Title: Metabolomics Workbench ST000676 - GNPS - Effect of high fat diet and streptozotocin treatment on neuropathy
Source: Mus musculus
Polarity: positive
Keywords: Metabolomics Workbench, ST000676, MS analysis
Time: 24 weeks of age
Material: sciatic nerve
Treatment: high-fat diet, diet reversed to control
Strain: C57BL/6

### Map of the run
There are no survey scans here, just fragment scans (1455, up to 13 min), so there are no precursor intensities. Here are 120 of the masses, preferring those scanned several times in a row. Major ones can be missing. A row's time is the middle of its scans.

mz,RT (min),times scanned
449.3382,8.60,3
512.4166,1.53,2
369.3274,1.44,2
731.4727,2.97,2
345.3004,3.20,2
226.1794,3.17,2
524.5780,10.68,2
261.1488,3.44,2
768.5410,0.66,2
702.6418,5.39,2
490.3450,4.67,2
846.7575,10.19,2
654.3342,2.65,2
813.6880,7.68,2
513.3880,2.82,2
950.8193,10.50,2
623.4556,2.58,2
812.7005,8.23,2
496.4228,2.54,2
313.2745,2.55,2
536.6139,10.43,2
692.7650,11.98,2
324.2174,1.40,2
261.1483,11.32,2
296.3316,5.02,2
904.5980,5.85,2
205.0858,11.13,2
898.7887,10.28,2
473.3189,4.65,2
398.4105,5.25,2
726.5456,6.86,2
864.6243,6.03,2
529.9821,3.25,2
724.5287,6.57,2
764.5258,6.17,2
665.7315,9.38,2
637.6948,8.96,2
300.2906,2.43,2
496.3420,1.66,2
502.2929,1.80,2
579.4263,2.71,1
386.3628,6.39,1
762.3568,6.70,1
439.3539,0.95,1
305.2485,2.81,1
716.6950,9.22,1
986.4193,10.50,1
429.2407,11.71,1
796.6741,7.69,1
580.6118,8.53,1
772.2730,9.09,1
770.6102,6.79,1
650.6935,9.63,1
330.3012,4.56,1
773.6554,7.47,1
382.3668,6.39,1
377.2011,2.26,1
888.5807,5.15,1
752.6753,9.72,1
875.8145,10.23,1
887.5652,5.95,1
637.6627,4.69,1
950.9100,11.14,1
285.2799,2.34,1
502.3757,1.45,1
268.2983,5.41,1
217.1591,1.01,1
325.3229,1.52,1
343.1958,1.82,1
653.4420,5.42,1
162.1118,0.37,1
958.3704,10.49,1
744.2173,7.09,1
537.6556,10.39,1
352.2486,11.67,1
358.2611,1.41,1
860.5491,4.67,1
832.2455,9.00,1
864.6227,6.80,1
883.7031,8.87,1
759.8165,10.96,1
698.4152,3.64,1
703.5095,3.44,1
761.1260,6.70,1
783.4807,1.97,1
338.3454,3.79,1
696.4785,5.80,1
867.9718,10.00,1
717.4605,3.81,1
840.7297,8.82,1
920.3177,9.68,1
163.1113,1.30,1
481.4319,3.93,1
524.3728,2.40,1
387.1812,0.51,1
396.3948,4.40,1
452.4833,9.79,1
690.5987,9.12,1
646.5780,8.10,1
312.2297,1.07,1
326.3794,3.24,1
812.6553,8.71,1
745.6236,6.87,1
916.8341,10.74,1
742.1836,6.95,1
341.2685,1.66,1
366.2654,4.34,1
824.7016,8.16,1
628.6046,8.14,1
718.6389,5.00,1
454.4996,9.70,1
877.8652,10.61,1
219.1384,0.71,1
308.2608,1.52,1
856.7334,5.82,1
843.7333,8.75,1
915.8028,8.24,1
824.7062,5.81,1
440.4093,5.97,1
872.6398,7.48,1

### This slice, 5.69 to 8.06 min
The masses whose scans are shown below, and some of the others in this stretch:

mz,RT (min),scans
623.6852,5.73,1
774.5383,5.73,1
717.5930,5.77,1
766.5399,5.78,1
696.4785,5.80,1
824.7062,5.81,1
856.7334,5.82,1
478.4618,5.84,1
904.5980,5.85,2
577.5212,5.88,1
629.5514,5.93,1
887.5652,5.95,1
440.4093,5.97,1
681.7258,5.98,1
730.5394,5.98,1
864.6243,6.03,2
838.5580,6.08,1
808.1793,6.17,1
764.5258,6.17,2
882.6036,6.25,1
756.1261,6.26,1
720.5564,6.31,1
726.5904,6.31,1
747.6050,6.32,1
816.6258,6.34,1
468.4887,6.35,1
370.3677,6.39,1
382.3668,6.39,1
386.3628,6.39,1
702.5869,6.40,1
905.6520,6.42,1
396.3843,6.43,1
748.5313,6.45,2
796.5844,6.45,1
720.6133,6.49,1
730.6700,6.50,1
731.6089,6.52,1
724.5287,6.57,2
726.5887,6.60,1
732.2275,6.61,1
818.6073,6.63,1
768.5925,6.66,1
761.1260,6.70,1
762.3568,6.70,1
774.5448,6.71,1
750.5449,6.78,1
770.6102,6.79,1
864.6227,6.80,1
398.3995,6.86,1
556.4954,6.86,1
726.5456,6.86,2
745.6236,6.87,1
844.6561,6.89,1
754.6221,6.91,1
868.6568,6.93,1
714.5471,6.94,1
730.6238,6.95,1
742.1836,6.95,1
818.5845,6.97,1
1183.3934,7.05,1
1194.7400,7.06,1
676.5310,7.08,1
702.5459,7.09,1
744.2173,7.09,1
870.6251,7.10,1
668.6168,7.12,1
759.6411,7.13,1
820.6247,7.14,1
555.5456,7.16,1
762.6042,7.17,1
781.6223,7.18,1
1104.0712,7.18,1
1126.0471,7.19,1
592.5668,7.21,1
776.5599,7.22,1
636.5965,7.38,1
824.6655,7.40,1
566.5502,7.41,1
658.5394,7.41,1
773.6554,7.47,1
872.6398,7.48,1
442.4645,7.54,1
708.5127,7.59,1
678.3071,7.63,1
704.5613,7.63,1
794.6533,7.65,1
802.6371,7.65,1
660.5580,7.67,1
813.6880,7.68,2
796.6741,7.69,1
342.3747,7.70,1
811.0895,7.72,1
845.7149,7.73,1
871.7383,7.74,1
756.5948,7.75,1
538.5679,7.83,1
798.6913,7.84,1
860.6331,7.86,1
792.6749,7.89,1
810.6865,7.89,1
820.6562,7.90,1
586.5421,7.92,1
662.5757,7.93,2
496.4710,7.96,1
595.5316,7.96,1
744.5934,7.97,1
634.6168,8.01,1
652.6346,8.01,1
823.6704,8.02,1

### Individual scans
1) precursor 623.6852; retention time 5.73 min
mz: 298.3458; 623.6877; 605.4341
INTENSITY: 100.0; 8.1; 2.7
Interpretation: Tentative formulas, best first: C41H87N2O+, score 0.24.

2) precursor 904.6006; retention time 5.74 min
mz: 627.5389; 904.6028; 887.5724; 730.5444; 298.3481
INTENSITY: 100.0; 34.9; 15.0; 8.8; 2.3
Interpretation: Best ion formula, uncertain: C47H87NO13P+. A better scan would help confirm this.
Fragment ions: 730.5444: C40H76NO10+

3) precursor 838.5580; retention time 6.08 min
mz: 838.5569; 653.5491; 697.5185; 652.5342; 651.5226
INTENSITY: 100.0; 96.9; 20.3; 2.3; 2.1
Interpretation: Best ion formula, uncertain: C46H81NO10P+.
Fragment ions: 697.5185: C40H74O7P+ | 838.5569: C46H81NO10P+ (precursor)

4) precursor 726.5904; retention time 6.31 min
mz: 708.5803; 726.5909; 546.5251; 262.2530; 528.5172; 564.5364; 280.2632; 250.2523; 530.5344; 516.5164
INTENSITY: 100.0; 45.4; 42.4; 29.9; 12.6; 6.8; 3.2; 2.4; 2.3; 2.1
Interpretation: Tentatively the lipid HexCer 36:2;O2 (C42H79NO8, [M+H]+).
Fragment ions: 262.2530: C18H32N+ | 528.5172: C36H66NO+ | 546.5251: C36H68NO2+ | 564.5364: C36H70NO3+ | 708.5803: C42H78NO7+ loss of H2O | 726.5909: C42H80NO8+ (precursor)

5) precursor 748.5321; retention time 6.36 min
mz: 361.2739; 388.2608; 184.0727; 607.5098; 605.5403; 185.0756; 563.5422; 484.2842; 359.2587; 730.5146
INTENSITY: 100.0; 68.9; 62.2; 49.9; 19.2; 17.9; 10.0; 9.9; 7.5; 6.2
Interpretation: Ion formula C43H75NO7P+; adduct and structure open. Class: Glycerophospholipids.
Fragment ions: 184.0727: C5H15NO4P+ | 359.2587: C23H35O3+ | 361.2739: C23H37O3+ | 484.2842: C25H43NO6P+ | 607.5098: C41H67O3+ | 730.5146: C43H73NO6P+ loss of H2O

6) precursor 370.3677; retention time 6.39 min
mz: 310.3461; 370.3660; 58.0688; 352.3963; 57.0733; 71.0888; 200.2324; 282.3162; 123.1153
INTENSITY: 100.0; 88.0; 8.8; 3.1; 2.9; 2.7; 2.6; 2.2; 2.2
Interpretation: Best ion formula, uncertain: C23H48NO2+.
Structure candidates for C23H47NO2 [M+H]+, most likely first: 3-(icosylamino)propanoic acid, CCCCCCCCCCCCCCCCCCCCNCCC(=O)O, p=0.11 | something else, p=0.89
Fragment ions: 310.3461: C21H44N+ loss of C2H4O2 | 370.3660: C23H48NO2+ (precursor)

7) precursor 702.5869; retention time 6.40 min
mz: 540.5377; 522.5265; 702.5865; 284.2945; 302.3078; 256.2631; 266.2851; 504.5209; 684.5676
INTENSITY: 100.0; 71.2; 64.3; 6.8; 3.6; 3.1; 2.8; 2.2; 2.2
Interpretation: Probably HexCer 34:0;O2, C40H79NO8, as [M+H]+.
Fragment ions: 284.2945: C18H38NO+ | 522.5265: C34H68NO2+ | 540.5377: C34H70NO3+ | 702.5865: C40H80NO8+ (precursor)

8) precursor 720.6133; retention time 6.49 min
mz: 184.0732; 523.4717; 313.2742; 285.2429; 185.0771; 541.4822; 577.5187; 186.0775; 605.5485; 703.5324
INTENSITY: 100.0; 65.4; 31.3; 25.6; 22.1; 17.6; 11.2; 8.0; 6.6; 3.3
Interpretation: Tentative formulas, best first: C42H83NNaO6+, score 0.09.

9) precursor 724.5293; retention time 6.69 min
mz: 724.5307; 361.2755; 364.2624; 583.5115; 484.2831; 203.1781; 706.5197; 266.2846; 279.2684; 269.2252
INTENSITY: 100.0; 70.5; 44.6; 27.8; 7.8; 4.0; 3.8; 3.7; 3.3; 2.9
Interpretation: Tentatively the lipid PE O-36:5 (C41H74NO7P, [M+H]+).
Fragment ions: 203.1781: C15H23+ | 266.2846: C18H36N+ | 269.2252: C20H29+ | 279.2684: C19H35O+ | 361.2755: C23H37O3+ | 484.2831: C25H43NO6P+ | 583.5115: C39H67O3+ | 706.5197: C41H73NO6P+ loss of H2O | 724.5307: C41H75NO7P+ (precursor)

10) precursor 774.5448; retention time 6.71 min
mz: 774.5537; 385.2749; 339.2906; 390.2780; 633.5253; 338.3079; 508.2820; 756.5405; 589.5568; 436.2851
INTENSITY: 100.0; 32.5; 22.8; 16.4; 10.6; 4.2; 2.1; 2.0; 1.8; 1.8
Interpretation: Neutral losses: C2H8NO4P to 633.5253. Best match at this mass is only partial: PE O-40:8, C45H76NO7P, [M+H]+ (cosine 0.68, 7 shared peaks). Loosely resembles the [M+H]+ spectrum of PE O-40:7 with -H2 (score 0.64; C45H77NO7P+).

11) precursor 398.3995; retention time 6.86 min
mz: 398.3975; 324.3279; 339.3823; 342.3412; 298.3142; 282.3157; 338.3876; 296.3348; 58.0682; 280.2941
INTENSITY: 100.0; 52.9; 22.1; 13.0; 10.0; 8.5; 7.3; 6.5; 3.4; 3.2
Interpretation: Best ion formula, uncertain: C25H52NO2+.
Fragment ions: 282.3157: C19H40N+ | 324.3279: C21H42NO+ loss of C4H10O | 398.3975: C25H52NO2+ (precursor)

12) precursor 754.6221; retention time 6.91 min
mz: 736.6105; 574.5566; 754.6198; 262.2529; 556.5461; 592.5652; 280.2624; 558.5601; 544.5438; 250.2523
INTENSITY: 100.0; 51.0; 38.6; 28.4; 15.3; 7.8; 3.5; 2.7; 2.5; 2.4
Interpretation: Tentatively the lipid HexCer 38:2;O2 (C44H83NO8, [M+H]+).
Fragment ions: 262.2529: C18H32N+ | 556.5461: C38H70NO+ | 574.5566: C38H72NO2+ | 592.5652: C38H74NO3+ | 736.6105: C44H82NO7+ loss of H2O | 754.6198: C44H84NO8+ (precursor)

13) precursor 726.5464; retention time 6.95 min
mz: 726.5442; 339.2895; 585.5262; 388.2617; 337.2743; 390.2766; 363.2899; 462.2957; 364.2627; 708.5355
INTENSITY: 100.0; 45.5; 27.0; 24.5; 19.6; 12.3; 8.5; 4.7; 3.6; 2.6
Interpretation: C41H77NO7P+; most likely C41H76NO7P as [M+H]+. No structure assigned. Class: Glycerophospholipids.
Fragment ions: 337.2743: C21H37O3+ | 339.2895: C21H39O3+ | 363.2899: C23H39O3+ | 462.2957: C23H45NO6P+ | 585.5262: C39H69O3+ | 708.5355: C41H75NO6P+ loss of H2O | 726.5442: C41H77NO7P+ (precursor)

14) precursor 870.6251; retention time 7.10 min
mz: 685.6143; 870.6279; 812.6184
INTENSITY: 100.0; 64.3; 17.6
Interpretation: Tentatively the lipid PS 42:3 (C48H88NO10P, [M+H]+).
Fragment ions: 685.6143: C45H81O4+ | 870.6279: C48H89NO10P+ (precursor)

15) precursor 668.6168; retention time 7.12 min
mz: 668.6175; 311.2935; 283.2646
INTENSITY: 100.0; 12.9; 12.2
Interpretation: Best ion formula, uncertain: C41H82NO5+. A better scan would help confirm this.
Fragment ions: 283.2646: C18H35O2+ | 311.2935: C20H39O2+ | 668.6175: C41H82NO5+ (precursor)

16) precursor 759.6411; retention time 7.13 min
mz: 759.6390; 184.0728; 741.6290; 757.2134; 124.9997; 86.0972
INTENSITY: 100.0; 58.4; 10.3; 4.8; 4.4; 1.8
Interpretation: Fragments are those of a sphingomyelin. Mass fits SM 38:1;O2, C43H87N2O6P, as [M+H]+. Only the total of carbons and double bonds is known.
Fragment ions: 124.9997: C2H6O4P+ | 184.0728: C5H15NO4P+ | 741.6290: C43H86N2O5P+ loss of H2O | 759.6390: C43H88N2O6P+ (precursor)

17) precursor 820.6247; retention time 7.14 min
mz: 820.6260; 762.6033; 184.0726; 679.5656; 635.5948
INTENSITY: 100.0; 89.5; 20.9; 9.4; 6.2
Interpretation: Best ion formula, uncertain: C48H87NO7P+.

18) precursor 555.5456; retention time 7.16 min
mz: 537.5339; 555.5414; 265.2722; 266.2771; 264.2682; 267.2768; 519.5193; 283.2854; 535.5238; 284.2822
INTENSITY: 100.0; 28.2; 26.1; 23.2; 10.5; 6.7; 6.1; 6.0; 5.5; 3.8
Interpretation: Neutral losses: H2O to 537.5339. Tentative formulas, best first: C34H71N2O3+, score 0.87. If right, neutral C34H70N2O3, [M+H]+. Under C34H71N2O3+: peaks explained: 537.5339 C34H69N2O2+, 264.2682 C18H34N+.

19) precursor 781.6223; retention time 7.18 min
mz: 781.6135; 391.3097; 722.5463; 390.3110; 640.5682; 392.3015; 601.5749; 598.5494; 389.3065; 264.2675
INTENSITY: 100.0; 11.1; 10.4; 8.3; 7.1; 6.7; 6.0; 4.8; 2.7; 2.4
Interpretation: Appears at about the same time as scan 16, and the two masses fit one molecule, C43H87N2O6P, as [M+H]+ there and [M+Na]+ here. So this ion is probably C43H87N2NaO6P+.
Fragment ions: 722.5463: C40H78NNaO6P+ loss of C3H9N | 781.6135: C43H87N2NaO6P+ (precursor)

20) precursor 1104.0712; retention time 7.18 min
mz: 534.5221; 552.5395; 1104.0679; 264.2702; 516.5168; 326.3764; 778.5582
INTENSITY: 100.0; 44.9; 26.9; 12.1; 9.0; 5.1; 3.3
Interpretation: Best ion formula, uncertain: C70H139N2O6+. Much of the strong signal is not assigned to this ion.

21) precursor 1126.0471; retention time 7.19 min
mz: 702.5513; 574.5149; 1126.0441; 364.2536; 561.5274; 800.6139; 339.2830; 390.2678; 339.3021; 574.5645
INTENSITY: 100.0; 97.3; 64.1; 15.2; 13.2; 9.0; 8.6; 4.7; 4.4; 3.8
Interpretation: Best ion formula, uncertain: C70H138N2NaO6+. Another ion of the same compound would help confirm this.

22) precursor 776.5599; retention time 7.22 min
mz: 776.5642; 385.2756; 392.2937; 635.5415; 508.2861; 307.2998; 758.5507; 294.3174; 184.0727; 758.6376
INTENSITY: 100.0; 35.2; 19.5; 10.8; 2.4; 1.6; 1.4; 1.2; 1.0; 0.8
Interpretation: Tentatively the lipid PE O-40:7 (C45H78NO7P, [M+H]+).
Fragment ions: 307.2998: C21H39O+ | 635.5415: C43H71O3+ | 758.5507: C45H77NO6P+ loss of H2O | 776.5642: C45H79NO7P+ (precursor)

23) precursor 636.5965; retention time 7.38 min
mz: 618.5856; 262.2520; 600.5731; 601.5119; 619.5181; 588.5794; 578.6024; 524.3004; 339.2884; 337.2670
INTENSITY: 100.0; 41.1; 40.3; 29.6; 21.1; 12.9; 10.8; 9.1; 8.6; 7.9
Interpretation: Tentatively the lipid Cer 40:2;O3 (C40H77NO4, [M+H]+).
Fragment ions: 262.2520: C18H32N+ | 339.2884: C21H39O3+ | 600.5731: C40H74NO2+ loss of 2 H2O | 618.5856: C40H76NO3+ loss of H2O

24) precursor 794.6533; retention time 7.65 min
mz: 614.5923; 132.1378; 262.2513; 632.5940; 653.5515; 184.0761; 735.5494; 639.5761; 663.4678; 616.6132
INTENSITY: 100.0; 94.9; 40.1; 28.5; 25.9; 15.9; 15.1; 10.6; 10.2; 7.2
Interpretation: Ion formula C47H88NO8+; adduct and structure open.
Fragment ions: 132.1378: C7H18NO+ | 184.0761: C12H10NO+ | 262.2513: C18H32N+ | 632.5940: C41H78NO3+

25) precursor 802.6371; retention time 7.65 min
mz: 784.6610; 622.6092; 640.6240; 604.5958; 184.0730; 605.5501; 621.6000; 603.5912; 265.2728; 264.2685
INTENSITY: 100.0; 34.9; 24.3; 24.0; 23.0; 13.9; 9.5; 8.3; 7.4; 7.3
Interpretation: Best ion formula, uncertain: C45H89NO8P+. A better scan would help confirm this.
Fragment ions: 184.0730: C5H15NO4P+ | 264.2685: C18H34N+ | 605.5501: C39H73O4+ | 621.6000: C44H77O+ | 640.6240: C40H82NO4+

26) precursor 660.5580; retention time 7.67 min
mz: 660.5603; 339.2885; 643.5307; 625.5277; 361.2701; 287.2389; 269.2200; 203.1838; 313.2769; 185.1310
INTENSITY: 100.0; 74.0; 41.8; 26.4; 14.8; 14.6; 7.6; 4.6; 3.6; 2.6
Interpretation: C41H74NO5+; most likely C41H70O5 as [M+NH4]+. No structure assigned. Class: Glycerolipids. A better scan would help confirm this.
Fragment ions: 339.2885: C21H39O3+ | 643.5307: C41H71O5+ loss of NH3 | 660.5603: C41H74NO5+ (precursor)

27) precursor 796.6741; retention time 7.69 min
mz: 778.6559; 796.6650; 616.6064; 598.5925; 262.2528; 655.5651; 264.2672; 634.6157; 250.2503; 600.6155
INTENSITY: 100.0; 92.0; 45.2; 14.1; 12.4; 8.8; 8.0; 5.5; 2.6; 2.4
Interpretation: C47H90NO8+; most likely C47H89NO8 as [M+H]+. No structure assigned. Class: Sphingolipids.
Fragment ions: 262.2528: C18H32N+ | 264.2672: C18H34N+ | 598.5925: C41H76NO+ | 616.6064: C41H78NO2+ | 634.6157: C41H80NO3+ | 778.6559: C47H88NO7+ loss of H2O | 796.6650: C47H90NO8+ (precursor)

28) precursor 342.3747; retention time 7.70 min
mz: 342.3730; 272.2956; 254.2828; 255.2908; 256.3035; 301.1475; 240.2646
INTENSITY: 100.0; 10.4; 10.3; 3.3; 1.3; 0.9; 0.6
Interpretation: Ion formula C22H48NO+; adduct and structure open. A better scan would help confirm this.
Fragment ions: 254.2828: C17H36N+ loss of C5H12O | 272.2956: C17H38NO+ loss of C5H10 | 342.3730: C22H48NO+ (precursor)

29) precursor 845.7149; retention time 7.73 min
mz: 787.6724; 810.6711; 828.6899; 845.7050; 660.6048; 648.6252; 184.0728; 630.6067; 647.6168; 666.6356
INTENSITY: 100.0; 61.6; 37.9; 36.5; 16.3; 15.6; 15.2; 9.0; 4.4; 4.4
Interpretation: Probably HexCer 42:1;O3, C48H93NO9, as [M+NH4]+. A better scan would help confirm this.
Fragment ions: 630.6067: C38H80NO5+ | 648.6252: C42H82NO3+ | 666.6356: C42H84NO4+ | 787.6724: C45H91N2O8+ loss of C3H6O | 828.6899: C48H94NO9+ loss of NH3

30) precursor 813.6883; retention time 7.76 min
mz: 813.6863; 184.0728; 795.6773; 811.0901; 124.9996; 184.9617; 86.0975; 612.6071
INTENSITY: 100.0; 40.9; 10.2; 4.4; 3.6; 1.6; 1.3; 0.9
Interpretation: Level 3: SM 42:2;O2 | C47H93N2O6P | [M+H]+. Sum composition; the individual chains are not resolved.
Fragment ions: 124.9996: C2H6O4P+ | 184.0728: C5H15NO4P+ | 795.6773: C47H92N2O5P+ loss of H2O | 813.6863: C47H94N2O6P+ (precursor)

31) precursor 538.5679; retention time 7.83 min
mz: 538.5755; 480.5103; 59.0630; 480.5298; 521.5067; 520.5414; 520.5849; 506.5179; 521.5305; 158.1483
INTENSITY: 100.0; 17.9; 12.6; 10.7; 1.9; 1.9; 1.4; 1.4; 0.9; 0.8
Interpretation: Reads as inorganic or metal-containing ion. A better scan would help confirm this.

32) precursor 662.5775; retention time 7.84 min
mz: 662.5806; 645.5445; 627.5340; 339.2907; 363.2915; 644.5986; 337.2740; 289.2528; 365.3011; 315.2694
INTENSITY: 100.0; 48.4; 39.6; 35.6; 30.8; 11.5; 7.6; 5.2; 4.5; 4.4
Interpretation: Tentative formulas, best first: C41H76NO5+, score 0.18.

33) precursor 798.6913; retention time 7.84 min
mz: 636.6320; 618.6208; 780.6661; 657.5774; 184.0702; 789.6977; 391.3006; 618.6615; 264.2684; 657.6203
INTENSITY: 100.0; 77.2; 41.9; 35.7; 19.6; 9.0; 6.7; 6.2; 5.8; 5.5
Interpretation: Probably HexCer 41:1;O2, C47H91NO8, as [M+H]+.
Fragment ions: 264.2684: C18H34N+ | 391.3006: C28H39O+ | 618.6208: C41H80NO2+ | 636.6320: C41H82NO3+ | 657.6203: C44H81O3+ | 780.6661: C47H90NO7+ loss of H2O

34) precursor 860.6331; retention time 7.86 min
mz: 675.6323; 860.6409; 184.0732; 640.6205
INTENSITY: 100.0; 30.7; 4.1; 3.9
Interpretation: Ion formula C47H91NO10P+; adduct and structure open. Class: Glycerophospholipids. A better scan would help confirm this.
Fragment ions: 184.0732: C5H15NO4P+ | 675.6323: C44H83O4+ | 860.6409: C47H91NO10P+ (precursor)

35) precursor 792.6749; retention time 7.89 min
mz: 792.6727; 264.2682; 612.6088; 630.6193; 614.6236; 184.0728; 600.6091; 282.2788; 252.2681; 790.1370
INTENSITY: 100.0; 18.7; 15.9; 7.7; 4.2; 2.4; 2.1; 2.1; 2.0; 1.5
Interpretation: Tentatively the lipid HexCer 42:2;O2 (C48H91NO8, [M+H-H2O]+).
Fragment ions: 252.2681: C17H34N+ | 264.2682: C18H34N+ | 282.2788: C18H36NO+ | 600.6091: C41H78NO+ | 612.6088: C42H78NO+ | 614.6236: C42H80NO+ | 630.6193: C42H80NO2+ | 792.6727: C48H90NO7+ (precursor)

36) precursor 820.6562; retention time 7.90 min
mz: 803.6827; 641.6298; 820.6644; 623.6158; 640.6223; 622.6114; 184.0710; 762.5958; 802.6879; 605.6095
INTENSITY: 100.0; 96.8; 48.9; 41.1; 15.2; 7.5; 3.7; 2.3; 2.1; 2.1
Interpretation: Ion formula C47H92NNaO6P+; adduct and structure open. Another ion of the same compound would help confirm this.

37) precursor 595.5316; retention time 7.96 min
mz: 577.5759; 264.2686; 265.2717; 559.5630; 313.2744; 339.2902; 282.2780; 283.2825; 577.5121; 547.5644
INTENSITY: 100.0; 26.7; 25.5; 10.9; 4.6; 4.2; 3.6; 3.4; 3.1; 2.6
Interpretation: Best ion formula, uncertain: C37H71O5+. Much of the strong signal is not assigned to this ion.

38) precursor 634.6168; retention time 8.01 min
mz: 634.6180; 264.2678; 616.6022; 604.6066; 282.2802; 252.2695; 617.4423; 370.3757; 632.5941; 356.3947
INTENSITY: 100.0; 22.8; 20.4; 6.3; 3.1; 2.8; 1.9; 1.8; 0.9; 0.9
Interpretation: [M+H]+ of Cer 18:1;O2/23:1, C41H79NO3 (rule-based lipid annotation).
Fragment ions: 252.2695: C17H34N+ | 264.2678: C18H34N+ | 282.2802: C18H36NO+ | 604.6066: C40H78NO2+ loss of CH2O | 616.6022: C41H78NO2+ loss of H2O | 634.6180: C41H80NO3+ (precursor)

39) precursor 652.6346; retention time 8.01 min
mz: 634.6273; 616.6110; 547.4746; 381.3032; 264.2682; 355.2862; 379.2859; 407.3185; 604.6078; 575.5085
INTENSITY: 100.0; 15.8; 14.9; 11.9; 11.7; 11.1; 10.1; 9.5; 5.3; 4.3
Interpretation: Neutral losses: 2 H2O to 616.6110. Tentative formulas, best first: C40H82N3O3+, score 0.08.

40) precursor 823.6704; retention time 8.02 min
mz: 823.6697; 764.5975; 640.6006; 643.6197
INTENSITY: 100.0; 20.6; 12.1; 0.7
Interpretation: Probably SM 41:1;O2, C46H93N2O6P, as [M+Na]+.
Fragment ions: 764.5975: C43H84NNaO6P+ loss of C3H9N | 823.6697: C46H93N2NaO6P+ (precursor)

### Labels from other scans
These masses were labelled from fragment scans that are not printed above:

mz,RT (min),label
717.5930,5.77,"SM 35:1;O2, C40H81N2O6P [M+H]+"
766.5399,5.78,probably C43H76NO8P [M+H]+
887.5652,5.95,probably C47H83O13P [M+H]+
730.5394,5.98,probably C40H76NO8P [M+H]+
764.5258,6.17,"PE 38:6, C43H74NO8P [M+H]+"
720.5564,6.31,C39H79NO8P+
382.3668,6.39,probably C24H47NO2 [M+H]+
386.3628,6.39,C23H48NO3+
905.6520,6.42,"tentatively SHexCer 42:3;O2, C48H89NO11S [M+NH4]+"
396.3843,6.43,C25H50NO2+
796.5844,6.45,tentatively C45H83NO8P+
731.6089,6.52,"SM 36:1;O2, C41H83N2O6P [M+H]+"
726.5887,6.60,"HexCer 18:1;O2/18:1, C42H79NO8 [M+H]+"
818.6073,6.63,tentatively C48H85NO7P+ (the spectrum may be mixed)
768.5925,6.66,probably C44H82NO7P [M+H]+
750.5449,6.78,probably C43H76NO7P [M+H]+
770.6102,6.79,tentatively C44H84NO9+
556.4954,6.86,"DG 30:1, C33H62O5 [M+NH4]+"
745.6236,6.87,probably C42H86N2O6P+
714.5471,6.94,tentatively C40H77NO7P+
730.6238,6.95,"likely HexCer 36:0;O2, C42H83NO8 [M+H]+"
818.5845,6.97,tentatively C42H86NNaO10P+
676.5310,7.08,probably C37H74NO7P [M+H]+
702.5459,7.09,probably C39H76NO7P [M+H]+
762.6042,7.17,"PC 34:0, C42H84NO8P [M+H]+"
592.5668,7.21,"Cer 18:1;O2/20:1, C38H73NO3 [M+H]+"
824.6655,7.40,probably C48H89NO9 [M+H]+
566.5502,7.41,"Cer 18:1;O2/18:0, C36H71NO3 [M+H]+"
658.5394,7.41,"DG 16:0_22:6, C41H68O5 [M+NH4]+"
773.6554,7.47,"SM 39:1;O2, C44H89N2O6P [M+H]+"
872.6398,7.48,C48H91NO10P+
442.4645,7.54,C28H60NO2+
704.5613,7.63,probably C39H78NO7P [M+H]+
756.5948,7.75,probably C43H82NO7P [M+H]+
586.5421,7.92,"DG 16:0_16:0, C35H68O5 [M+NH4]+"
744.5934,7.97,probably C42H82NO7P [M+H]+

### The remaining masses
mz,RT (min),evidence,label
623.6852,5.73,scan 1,not assigned
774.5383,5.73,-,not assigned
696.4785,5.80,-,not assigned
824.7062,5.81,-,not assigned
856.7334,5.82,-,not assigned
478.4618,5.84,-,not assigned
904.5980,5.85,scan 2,tentatively C47H87NO13P+
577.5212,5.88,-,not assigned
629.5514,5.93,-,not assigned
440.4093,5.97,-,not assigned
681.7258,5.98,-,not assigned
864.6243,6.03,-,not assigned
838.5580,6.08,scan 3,tentatively C46H81NO10P+
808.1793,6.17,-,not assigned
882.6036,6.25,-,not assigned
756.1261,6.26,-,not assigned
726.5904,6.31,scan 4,"tentatively HexCer 36:2;O2, C42H79NO8 [M+H]+"
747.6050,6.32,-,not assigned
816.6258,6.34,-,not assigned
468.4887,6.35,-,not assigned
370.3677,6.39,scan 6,tentatively C23H48NO2+
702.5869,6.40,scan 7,"likely HexCer 34:0;O2, C40H79NO8 [M+H]+"
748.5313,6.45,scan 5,C43H75NO7P+
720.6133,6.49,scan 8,not assigned
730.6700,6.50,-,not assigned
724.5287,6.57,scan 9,"tentatively PE O-36:5, C41H74NO7P [M+H]+"
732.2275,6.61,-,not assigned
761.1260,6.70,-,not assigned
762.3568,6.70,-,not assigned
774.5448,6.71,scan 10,not assigned
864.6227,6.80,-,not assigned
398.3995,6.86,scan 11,tentatively C25H52NO2+
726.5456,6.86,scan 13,probably C41H76NO7P [M+H]+
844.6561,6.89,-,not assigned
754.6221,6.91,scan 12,"tentatively HexCer 38:2;O2, C44H83NO8 [M+H]+"
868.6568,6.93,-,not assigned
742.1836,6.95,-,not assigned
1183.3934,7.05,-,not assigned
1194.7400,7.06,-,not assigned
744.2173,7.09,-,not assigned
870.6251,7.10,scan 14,"tentatively PS 42:3, C48H88NO10P [M+H]+"
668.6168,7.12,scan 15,tentatively C41H82NO5+
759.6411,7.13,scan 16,"SM 38:1;O2, C43H87N2O6P [M+H]+"
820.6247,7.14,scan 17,tentatively C48H87NO7P+
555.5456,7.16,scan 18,not assigned
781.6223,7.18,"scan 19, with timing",probably [M+Na]+ of the molecule that gives 759.6411 (SM 38:1;O2)
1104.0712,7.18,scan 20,tentatively C70H139N2O6+ (the spectrum may be mixed)
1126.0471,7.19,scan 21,tentatively C70H138N2NaO6+
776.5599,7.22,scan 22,"tentatively PE O-40:7, C45H78NO7P [M+H]+"
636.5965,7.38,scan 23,"tentatively Cer 40:2;O3, C40H77NO4 [M+H]+"
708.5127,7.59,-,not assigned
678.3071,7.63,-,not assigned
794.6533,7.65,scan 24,C47H88NO8+
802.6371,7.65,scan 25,tentatively C45H89NO8P+
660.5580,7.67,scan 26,probably C41H70O5 [M+NH4]+
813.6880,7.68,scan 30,"SM 42:2;O2, C47H93N2O6P [M+H]+"
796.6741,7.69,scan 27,probably C47H89NO8 [M+H]+
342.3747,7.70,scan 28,probably C22H48NO+
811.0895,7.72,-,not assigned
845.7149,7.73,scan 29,"likely HexCer 42:1;O3, C48H93NO9 [M+NH4]+"
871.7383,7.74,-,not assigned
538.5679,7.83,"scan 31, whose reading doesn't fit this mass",not assigned
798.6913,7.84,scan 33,"likely HexCer 41:1;O2, C47H91NO8 [M+H]+"
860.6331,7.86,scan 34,probably C47H91NO10P+
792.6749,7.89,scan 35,"tentatively HexCer 42:2;O2, C48H91NO8 [M+H-H2O]+"
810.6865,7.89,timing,probably [M+H]+ of the molecule that gives 792.6749 (tentatively HexCer 42:2;O2)
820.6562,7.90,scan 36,probably C47H92NNaO6P+
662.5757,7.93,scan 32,not assigned
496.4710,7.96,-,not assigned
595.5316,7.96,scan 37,tentatively C37H71O5+ (the spectrum may be mixed)
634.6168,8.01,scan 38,"Cer 18:1;O2/23:1, C41H79NO3 [M+H]+"
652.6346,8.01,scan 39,not assigned
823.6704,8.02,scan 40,"likely SM 41:1;O2, C46H93N2O6P [M+Na]+"

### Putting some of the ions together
- At 7.13 min, 2 masses probably come from one molecule, SM 38:1;O2 (C43H87N2O6P): 759.6411 [M+H]+ and 781.6223 [M+Na]+.
- At 7.89 min, 2 masses probably come from one molecule, tentatively HexCer 42:2;O2 (C48H91NO8): 792.6749 [M+H-H2O]+ and 810.6865 [M+H]+.